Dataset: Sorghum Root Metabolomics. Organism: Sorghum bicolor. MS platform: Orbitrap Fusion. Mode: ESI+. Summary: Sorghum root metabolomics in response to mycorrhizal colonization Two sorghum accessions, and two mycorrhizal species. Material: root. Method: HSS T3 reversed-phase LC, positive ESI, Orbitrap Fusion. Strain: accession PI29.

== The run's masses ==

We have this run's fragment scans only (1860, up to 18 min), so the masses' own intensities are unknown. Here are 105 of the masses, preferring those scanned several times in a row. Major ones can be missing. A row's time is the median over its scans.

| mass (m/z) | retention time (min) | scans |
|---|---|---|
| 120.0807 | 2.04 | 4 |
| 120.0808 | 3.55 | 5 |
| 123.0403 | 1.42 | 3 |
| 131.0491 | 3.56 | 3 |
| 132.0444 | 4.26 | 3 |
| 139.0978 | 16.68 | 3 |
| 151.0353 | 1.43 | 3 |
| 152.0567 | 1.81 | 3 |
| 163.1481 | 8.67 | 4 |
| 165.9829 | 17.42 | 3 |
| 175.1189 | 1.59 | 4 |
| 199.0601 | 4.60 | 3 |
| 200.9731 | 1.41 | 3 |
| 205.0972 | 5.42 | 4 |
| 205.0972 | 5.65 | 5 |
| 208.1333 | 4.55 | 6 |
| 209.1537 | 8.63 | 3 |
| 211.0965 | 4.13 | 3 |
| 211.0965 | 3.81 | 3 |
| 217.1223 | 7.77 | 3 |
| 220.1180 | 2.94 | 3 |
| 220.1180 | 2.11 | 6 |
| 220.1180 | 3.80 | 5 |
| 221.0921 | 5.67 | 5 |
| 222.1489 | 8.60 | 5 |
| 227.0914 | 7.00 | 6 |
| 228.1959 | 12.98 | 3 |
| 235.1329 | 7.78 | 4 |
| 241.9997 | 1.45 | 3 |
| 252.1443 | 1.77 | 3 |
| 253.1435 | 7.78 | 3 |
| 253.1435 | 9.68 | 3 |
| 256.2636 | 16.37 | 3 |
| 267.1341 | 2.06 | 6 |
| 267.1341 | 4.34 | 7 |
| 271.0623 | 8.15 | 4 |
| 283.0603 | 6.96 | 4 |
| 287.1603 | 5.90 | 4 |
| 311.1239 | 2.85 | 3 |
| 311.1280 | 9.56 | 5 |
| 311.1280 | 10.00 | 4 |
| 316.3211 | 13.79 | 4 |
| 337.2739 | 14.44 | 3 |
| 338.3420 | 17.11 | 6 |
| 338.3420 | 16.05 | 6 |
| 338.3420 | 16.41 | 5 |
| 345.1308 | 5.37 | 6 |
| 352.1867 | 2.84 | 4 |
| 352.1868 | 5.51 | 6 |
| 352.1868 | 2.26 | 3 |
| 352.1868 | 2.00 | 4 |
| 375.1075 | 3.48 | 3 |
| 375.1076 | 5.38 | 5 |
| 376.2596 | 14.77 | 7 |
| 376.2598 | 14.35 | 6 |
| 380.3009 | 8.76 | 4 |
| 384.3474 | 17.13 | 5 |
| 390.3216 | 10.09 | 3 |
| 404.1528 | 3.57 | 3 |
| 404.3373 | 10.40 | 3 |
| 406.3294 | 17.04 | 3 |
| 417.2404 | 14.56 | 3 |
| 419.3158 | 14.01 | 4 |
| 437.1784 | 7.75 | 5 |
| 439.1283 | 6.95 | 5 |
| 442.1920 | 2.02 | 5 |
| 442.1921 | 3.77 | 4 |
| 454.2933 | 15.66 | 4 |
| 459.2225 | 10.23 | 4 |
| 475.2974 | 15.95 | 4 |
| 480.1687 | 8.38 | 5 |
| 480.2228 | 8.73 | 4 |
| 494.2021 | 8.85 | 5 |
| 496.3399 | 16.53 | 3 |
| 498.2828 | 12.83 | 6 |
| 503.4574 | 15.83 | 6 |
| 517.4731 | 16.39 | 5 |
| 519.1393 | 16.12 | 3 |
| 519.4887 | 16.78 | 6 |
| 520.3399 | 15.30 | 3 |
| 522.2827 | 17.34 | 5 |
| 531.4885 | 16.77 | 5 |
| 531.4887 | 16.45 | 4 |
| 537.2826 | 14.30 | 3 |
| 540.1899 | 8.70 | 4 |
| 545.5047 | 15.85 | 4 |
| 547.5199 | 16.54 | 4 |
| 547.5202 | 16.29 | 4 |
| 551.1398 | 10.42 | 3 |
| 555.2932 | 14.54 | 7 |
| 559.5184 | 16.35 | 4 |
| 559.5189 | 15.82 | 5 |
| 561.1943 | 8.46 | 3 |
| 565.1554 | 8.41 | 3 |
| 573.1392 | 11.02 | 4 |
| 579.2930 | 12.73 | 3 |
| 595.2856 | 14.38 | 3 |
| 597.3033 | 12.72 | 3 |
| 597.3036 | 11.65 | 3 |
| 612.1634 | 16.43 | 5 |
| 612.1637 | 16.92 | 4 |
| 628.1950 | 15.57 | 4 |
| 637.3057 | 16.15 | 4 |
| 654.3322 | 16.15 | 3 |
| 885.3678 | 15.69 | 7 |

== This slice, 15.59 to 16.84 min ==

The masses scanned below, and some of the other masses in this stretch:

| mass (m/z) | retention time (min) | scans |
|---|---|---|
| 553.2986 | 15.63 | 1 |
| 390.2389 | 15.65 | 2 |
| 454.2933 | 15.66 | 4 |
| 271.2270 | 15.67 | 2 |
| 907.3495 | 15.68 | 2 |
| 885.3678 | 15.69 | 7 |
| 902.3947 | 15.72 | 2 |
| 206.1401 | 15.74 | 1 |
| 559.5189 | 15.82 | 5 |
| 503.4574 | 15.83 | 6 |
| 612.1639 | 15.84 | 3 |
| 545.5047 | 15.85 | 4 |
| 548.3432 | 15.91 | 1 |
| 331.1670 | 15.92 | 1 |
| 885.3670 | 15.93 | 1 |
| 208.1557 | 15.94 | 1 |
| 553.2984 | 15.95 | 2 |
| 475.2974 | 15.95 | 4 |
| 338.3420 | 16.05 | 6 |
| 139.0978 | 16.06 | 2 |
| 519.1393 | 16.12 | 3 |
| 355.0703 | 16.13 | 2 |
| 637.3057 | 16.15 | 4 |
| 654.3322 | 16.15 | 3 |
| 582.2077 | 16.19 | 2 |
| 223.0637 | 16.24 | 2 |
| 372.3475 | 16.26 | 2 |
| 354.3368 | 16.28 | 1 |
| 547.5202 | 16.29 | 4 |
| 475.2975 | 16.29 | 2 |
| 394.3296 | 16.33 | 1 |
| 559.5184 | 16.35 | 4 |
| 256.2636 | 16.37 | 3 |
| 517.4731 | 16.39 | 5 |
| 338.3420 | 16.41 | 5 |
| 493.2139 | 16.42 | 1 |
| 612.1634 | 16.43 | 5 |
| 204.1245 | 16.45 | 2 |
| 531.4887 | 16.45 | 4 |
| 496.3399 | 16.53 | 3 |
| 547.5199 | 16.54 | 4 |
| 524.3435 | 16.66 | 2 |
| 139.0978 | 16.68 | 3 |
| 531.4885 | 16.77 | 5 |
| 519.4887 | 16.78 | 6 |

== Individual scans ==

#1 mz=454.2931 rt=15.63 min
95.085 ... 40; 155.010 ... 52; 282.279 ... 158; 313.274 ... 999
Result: Lipid: LPE 16:0 (C21H44NO7P, [M+H]+).
Peaks:
155.010 C3H8O5P+
282.279 C18H36NO+
313.274 C19H37O3+

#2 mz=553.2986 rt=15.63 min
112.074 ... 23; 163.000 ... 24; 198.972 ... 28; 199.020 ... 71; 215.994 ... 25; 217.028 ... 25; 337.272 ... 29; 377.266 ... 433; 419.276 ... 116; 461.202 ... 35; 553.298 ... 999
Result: Likely formula C27H46O10 ([M+Na]+, ion C27H46NaO10+).
Structure candidates for C27H46O10 [M+Na]+, most likely first:
CCCCCC=CCC=CCCCCCCCC(=O)OCC(O)COC1OC(C(=O)O)C(O)C(O)C1O, p=0.20
not listed, p=0.80
Peaks:
163.000 C6H4NaO4+
199.020 C6H8NaO6+
337.272 C21H37O3+
377.266 C21H38NaO4+
419.276 C23H40NaO5+
553.298 precursor

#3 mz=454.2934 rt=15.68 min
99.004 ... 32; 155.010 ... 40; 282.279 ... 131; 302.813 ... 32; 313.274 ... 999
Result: Level 3: LPE 16:0 | C21H44NO7P | [M+H]+.
Peaks:
155.010 C3H8O5P+
282.279 C18H36NO+
313.274 C19H37O3+

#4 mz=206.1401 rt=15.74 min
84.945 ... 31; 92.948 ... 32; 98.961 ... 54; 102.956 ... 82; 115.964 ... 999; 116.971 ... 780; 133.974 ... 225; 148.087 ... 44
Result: Best ion formula, uncertain: C10H16N5+. The call may need more than this one scan. Much of the strong signal is not assigned to this ion.

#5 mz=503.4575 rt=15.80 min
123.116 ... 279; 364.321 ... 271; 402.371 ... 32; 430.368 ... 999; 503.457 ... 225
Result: Best formula C32H58N2O2 as [M+H]+; not identified further.
Peaks:
123.116 C9H15+
364.321 C23H42NO2+
430.368 C28H48NO2+
503.457 precursor

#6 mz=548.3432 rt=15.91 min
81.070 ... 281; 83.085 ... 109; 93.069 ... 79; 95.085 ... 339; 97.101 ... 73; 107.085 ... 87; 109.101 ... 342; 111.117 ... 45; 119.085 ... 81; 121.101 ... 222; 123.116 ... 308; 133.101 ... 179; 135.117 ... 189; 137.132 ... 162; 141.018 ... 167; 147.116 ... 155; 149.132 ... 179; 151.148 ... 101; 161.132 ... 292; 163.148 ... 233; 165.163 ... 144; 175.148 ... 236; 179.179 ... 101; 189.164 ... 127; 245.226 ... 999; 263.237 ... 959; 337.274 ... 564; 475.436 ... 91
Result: Likely formula C27H46O10 ([M+NH4]+, ion C27H50NO10+). Class: Fatty Acyls.
Peaks:
81.070 C6H9+
83.085 C6H11+
93.069 C7H9+
95.085 C7H11+
97.101 C7H13+
107.085 C8H11+
109.101 C8H13+
111.117 C8H15+
119.085 C9H11+
121.101 C9H13+
123.116 C9H15+
133.101 C10H13+
135.117 C10H15+
137.132 C10H17+
141.018 C6H5O4+
147.116 C11H15+
149.132 C11H17+
151.148 C11H19+
161.132 C12H17+
163.148 C12H19+
165.163 C12H21+
175.148 C13H19+
179.179 C13H23+
189.164 C14H21+
245.226 C18H29+

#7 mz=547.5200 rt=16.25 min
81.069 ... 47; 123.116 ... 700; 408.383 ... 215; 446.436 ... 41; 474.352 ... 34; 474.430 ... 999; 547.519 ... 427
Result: Ion formula C35H67N2O2+; adduct and structure open.
Peaks:
81.069 C6H9+
123.116 C9H15+
408.383 C26H50NO2+
446.436 C30H56NO+
474.430 C31H56NO2+
547.519 precursor

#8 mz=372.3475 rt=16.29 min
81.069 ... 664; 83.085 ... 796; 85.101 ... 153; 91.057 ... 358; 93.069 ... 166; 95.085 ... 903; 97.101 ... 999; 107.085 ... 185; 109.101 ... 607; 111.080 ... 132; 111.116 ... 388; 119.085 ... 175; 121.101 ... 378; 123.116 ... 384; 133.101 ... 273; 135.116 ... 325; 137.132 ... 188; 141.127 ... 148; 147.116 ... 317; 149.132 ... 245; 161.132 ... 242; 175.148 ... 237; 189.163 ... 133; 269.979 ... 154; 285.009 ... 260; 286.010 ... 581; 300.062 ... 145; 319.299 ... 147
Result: Ion formula C22H46NO3+; adduct and structure open.
Peaks:
81.069 C6H9+
83.085 C6H11+
85.101 C6H13+
93.069 C7H9+
95.085 C7H11+
97.101 C7H13+
107.085 C8H11+
109.101 C8H13+
111.080 C7H11O+
111.116 C8H15+
119.085 C9H11+
121.101 C9H13+
123.116 C9H15+
133.101 C10H13+
135.116 C10H15+
137.132 C10H17+
141.127 C9H17O+
147.116 C11H15+
149.132 C11H17+
161.132 C12H17+
175.148 C13H19+
189.163 C14H21+
319.299 C22H39O+

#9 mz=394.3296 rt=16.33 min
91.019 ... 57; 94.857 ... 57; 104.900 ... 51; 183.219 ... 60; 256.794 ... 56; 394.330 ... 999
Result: Ion formula C22H45NNaO3+; adduct and structure open. This ion alone may not settle the call.

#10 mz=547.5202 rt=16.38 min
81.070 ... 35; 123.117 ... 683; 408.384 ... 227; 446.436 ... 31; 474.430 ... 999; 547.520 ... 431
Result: Likely formula C35H66N2O2 ([M+H]+, ion C35H67N2O2+).
Structure candidates for C35H66N2O2 [M+H]+, most likely first:
CCCCCCCCCCCCCCCCCCCCCCC1CC(=O)N(C2CC(C)(C)NC(C)(C)C2)C1=O (in silico), p=0.18
CCCCCCCCCCCCCCCCC(C)C(C)CC1C(=O)N(C2CC(C)(C)NC(C)(C)C2)C(=O)C1C, p=0.05
CCCCCCCCCCCCCCCCCCC(C)CC1C(=O)N(C2CC(C)(C)NC(C)(C)C2)C(=O)C1C, p=0.04
not listed, p=0.73
Peaks:
123.117 C9H15+
474.430 C31H56NO2+
547.520 precursor

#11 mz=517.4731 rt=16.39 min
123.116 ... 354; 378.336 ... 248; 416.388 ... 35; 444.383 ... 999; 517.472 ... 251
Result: Formula C33H60N2O2 ([M+H]+), rings plus double bonds: 5. No structure assigned.
Peaks:
123.116 C9H15+
378.336 C24H44NO2+
444.383 C29H50NO2+
517.472 precursor

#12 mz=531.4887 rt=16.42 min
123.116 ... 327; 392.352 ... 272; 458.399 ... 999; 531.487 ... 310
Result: Formula C34H62N2O2 ([M+H]+), rings plus double bonds: 5. No structure assigned.
Peaks:
123.116 C9H15+
392.352 C25H46NO2+
458.399 C30H52NO2+
531.487 precursor

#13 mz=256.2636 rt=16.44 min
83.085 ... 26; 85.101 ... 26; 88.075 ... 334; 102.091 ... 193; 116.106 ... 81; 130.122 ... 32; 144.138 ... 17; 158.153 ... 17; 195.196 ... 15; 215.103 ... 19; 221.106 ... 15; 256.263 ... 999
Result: Tentative: Palmitamide (C16H33NO, [M+H]+), CCCCCCCCCCCCCCCC(N)=O, or a close isomer. The spectrum does not place double bonds or branches. Class: Lipids and lipid-like molecules > Fatty Acyls.
Peaks:
83.085 C6H11+
85.101 C6H13+
88.075 C4H10NO+
102.091 C5H12NO+
116.106 C6H14NO+
130.122 C7H16NO+
144.138 C8H18NO+
158.153 C9H20NO+
256.263 precursor

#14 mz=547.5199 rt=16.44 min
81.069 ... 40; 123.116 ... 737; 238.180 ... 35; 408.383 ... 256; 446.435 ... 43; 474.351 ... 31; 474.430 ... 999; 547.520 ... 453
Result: Ion formula C35H67N2O2+; adduct and structure open.
Peaks:
123.116 C9H15+
408.383 C26H50NO2+
446.435 C30H56NO+
474.430 C31H56NO2+
547.520 precursor

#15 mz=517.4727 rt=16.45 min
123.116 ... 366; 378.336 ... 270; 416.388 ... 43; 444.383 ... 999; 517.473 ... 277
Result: Formula C33H60N2O2 ([M+H]+), rings plus double bonds: 5. No structure assigned.
Peaks:
123.116 C9H15+
378.336 C24H44NO2+
416.388 C28H50NO+
444.383 C29H50NO2+
517.473 precursor

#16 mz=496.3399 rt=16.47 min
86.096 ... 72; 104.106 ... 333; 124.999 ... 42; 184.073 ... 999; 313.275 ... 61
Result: Lipid: LPC 16:0 (C24H50NO7P, [M+H]+).
Peaks:
86.096 C5H12N+
104.106 C5H14NO+
124.999 C2H6O4P+
184.073 C5H15NO4P+

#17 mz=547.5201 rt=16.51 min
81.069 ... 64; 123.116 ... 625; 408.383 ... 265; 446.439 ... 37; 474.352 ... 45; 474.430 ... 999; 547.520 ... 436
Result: Ion formula C35H67N2O2+; adduct and structure open.
Peaks:
81.069 C6H9+
123.116 C9H15+
408.383 C26H50NO2+
474.430 C31H56NO2+
547.520 precursor

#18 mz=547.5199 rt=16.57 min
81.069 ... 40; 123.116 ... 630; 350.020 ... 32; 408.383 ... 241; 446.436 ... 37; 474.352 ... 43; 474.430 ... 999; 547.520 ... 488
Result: Ion formula C35H67N2O2+; adduct and structure open.
Peaks:
81.069 C6H9+
123.116 C9H15+
408.383 C26H50NO2+
474.430 C31H56NO2+
547.520 precursor

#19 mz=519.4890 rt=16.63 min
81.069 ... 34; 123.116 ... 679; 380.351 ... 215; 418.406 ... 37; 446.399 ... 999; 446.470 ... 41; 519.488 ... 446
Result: Best ion formula, uncertain: C33H63N2O2+.
Peaks:
123.116 C9H15+
380.351 C24H46NO2+
446.399 C29H52NO2+
446.470 C31H60N+
519.488 precursor

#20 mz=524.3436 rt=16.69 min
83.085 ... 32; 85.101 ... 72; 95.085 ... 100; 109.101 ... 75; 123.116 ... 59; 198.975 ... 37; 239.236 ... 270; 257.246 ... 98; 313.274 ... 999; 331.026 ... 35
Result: Likely formula C25H46O10 ([M+NH4]+, ion C25H50NO10+). Class: Fatty Acyls.
Structure candidates for C25H46O10 [M+NH4]+, most likely first:
CCCCCCCCCCCCCCCC(=O)OCC(O)COC1OC(C(=O)O)C(O)C(O)C1O (in silico), p=0.15
CCCCCCCCCCCCCCCC(=O)OCC(CO)OC1OC(C(=O)O)C(O)C(O)C1O (in silico), p=0.05
not listed, p=0.80
Peaks:
85.101 C6H13+
95.085 C7H11+
109.101 C8H13+
123.116 C9H15+
239.236 C16H31O+
257.246 C16H33O2+
313.274 C19H37O3+

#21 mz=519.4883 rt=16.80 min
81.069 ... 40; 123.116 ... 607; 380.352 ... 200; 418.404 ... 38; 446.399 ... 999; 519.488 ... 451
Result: Best ion formula, uncertain: C33H63N2O2+.
Peaks:
81.069 C6H9+
123.116 C9H15+
380.352 C24H46NO2+
446.399 C29H52NO2+
519.488 precursor

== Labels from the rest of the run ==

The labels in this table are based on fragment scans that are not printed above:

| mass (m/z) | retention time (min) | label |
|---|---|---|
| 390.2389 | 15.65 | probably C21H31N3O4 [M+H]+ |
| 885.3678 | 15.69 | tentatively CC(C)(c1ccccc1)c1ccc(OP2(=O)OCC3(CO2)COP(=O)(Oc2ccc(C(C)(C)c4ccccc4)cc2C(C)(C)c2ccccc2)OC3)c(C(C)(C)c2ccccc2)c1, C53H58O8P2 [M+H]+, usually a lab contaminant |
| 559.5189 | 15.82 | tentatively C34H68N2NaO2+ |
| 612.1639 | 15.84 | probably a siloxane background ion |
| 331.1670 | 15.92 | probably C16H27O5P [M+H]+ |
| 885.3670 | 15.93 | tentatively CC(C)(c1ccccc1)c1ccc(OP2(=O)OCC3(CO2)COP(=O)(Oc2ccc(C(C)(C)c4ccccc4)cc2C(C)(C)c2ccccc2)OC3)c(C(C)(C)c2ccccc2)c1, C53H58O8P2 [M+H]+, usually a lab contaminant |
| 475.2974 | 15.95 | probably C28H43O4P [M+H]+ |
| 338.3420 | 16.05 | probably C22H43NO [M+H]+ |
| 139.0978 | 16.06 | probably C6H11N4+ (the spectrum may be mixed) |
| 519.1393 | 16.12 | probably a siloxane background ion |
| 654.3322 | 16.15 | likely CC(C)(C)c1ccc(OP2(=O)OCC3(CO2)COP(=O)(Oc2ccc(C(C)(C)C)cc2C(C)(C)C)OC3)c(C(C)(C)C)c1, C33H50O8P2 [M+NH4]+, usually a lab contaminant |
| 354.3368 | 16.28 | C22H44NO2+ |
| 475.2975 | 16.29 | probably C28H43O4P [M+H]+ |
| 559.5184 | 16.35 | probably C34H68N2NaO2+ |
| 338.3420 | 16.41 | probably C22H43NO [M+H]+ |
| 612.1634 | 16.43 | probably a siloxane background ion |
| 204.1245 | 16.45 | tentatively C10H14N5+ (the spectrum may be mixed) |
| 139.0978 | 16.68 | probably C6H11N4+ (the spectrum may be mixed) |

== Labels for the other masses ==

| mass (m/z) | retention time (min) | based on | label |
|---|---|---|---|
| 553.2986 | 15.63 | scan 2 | probably C27H46O10 [M+Na]+ |
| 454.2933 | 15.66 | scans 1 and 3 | LPE 16:0, C21H44NO7P [M+H]+ |
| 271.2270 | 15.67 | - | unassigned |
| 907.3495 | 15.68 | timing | probably [M+Na]+ of the molecule that gives 885.3678 (C53H58O8P2), usually a lab contaminant |
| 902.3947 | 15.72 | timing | probably [M+NH4]+ of the molecule that gives 885.3678 (C53H58O8P2), usually a lab contaminant |
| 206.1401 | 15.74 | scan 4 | tentatively C10H16N5+ (the spectrum may be mixed) |
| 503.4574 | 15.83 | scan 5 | probably C32H58N2O2 [M+H]+ |
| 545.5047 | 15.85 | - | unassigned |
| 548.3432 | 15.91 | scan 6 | probably C27H46O10 [M+NH4]+ |
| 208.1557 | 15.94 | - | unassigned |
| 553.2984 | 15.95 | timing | probably [M+Na]+ of the molecule that gives 548.3432 (C27H46O10) |
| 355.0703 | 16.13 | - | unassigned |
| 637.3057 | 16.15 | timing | probably [M+H]+ of the molecule that gives 654.3322 (C33H50O8P2), usually a lab contaminant |
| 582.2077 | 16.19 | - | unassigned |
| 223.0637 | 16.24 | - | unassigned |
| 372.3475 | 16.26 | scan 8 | C22H46NO3+ |
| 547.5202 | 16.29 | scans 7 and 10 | probably C35H66N2O2 [M+H]+ |
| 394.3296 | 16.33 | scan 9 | probably C22H45NNaO3+ |
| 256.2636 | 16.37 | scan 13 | tentatively Palmitamide or an isomer, C16H33NO [M+H]+, usually a lab contaminant |
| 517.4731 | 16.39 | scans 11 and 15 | probably C33H60N2O2 [M+H]+ |
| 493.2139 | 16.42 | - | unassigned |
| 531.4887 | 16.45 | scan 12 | probably C34H62N2O2 [M+H]+ |
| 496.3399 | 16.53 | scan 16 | LPC 16:0, C24H50NO7P [M+H]+ |
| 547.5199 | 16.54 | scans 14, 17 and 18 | C35H67N2O2+ |
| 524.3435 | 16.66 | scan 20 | probably C25H46O10 [M+NH4]+ |
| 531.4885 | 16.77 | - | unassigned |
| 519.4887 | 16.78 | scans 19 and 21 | tentatively C33H63N2O2+ |

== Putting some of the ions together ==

- At 15.69 min, 3 masses probably come from one molecule, tentatively CC(C)(c1ccccc1)c1ccc(OP2(=O)OCC3(CO2)COP(=O)(Oc2ccc(C(C)(C)c4ccccc4)cc2C(C)(C)c2ccccc2)OC3)c(C(C)(C)c2ccccc2)c1 (C53H58O8P2), usually a lab contaminant: 885.3678 [M+H]+, 907.3495 [M+Na]+ and 902.3947 [M+NH4]+.
- At 15.91 min, 2 masses probably come from one molecule, C27H46O10: 548.3432 [M+NH4]+ and 553.2984 [M+Na]+.
- At 16.15 min, 2 masses probably come from one molecule, likely CC(C)(C)c1ccc(OP2(=O)OCC3(CO2)COP(=O)(Oc2ccc(C(C)(C)C)cc2C(C)(C)C)OC3)c(C(C)(C)C)c1 (C33H50O8P2), usually a lab contaminant: 654.3322 [M+NH4]+ and 637.3057 [M+H]+.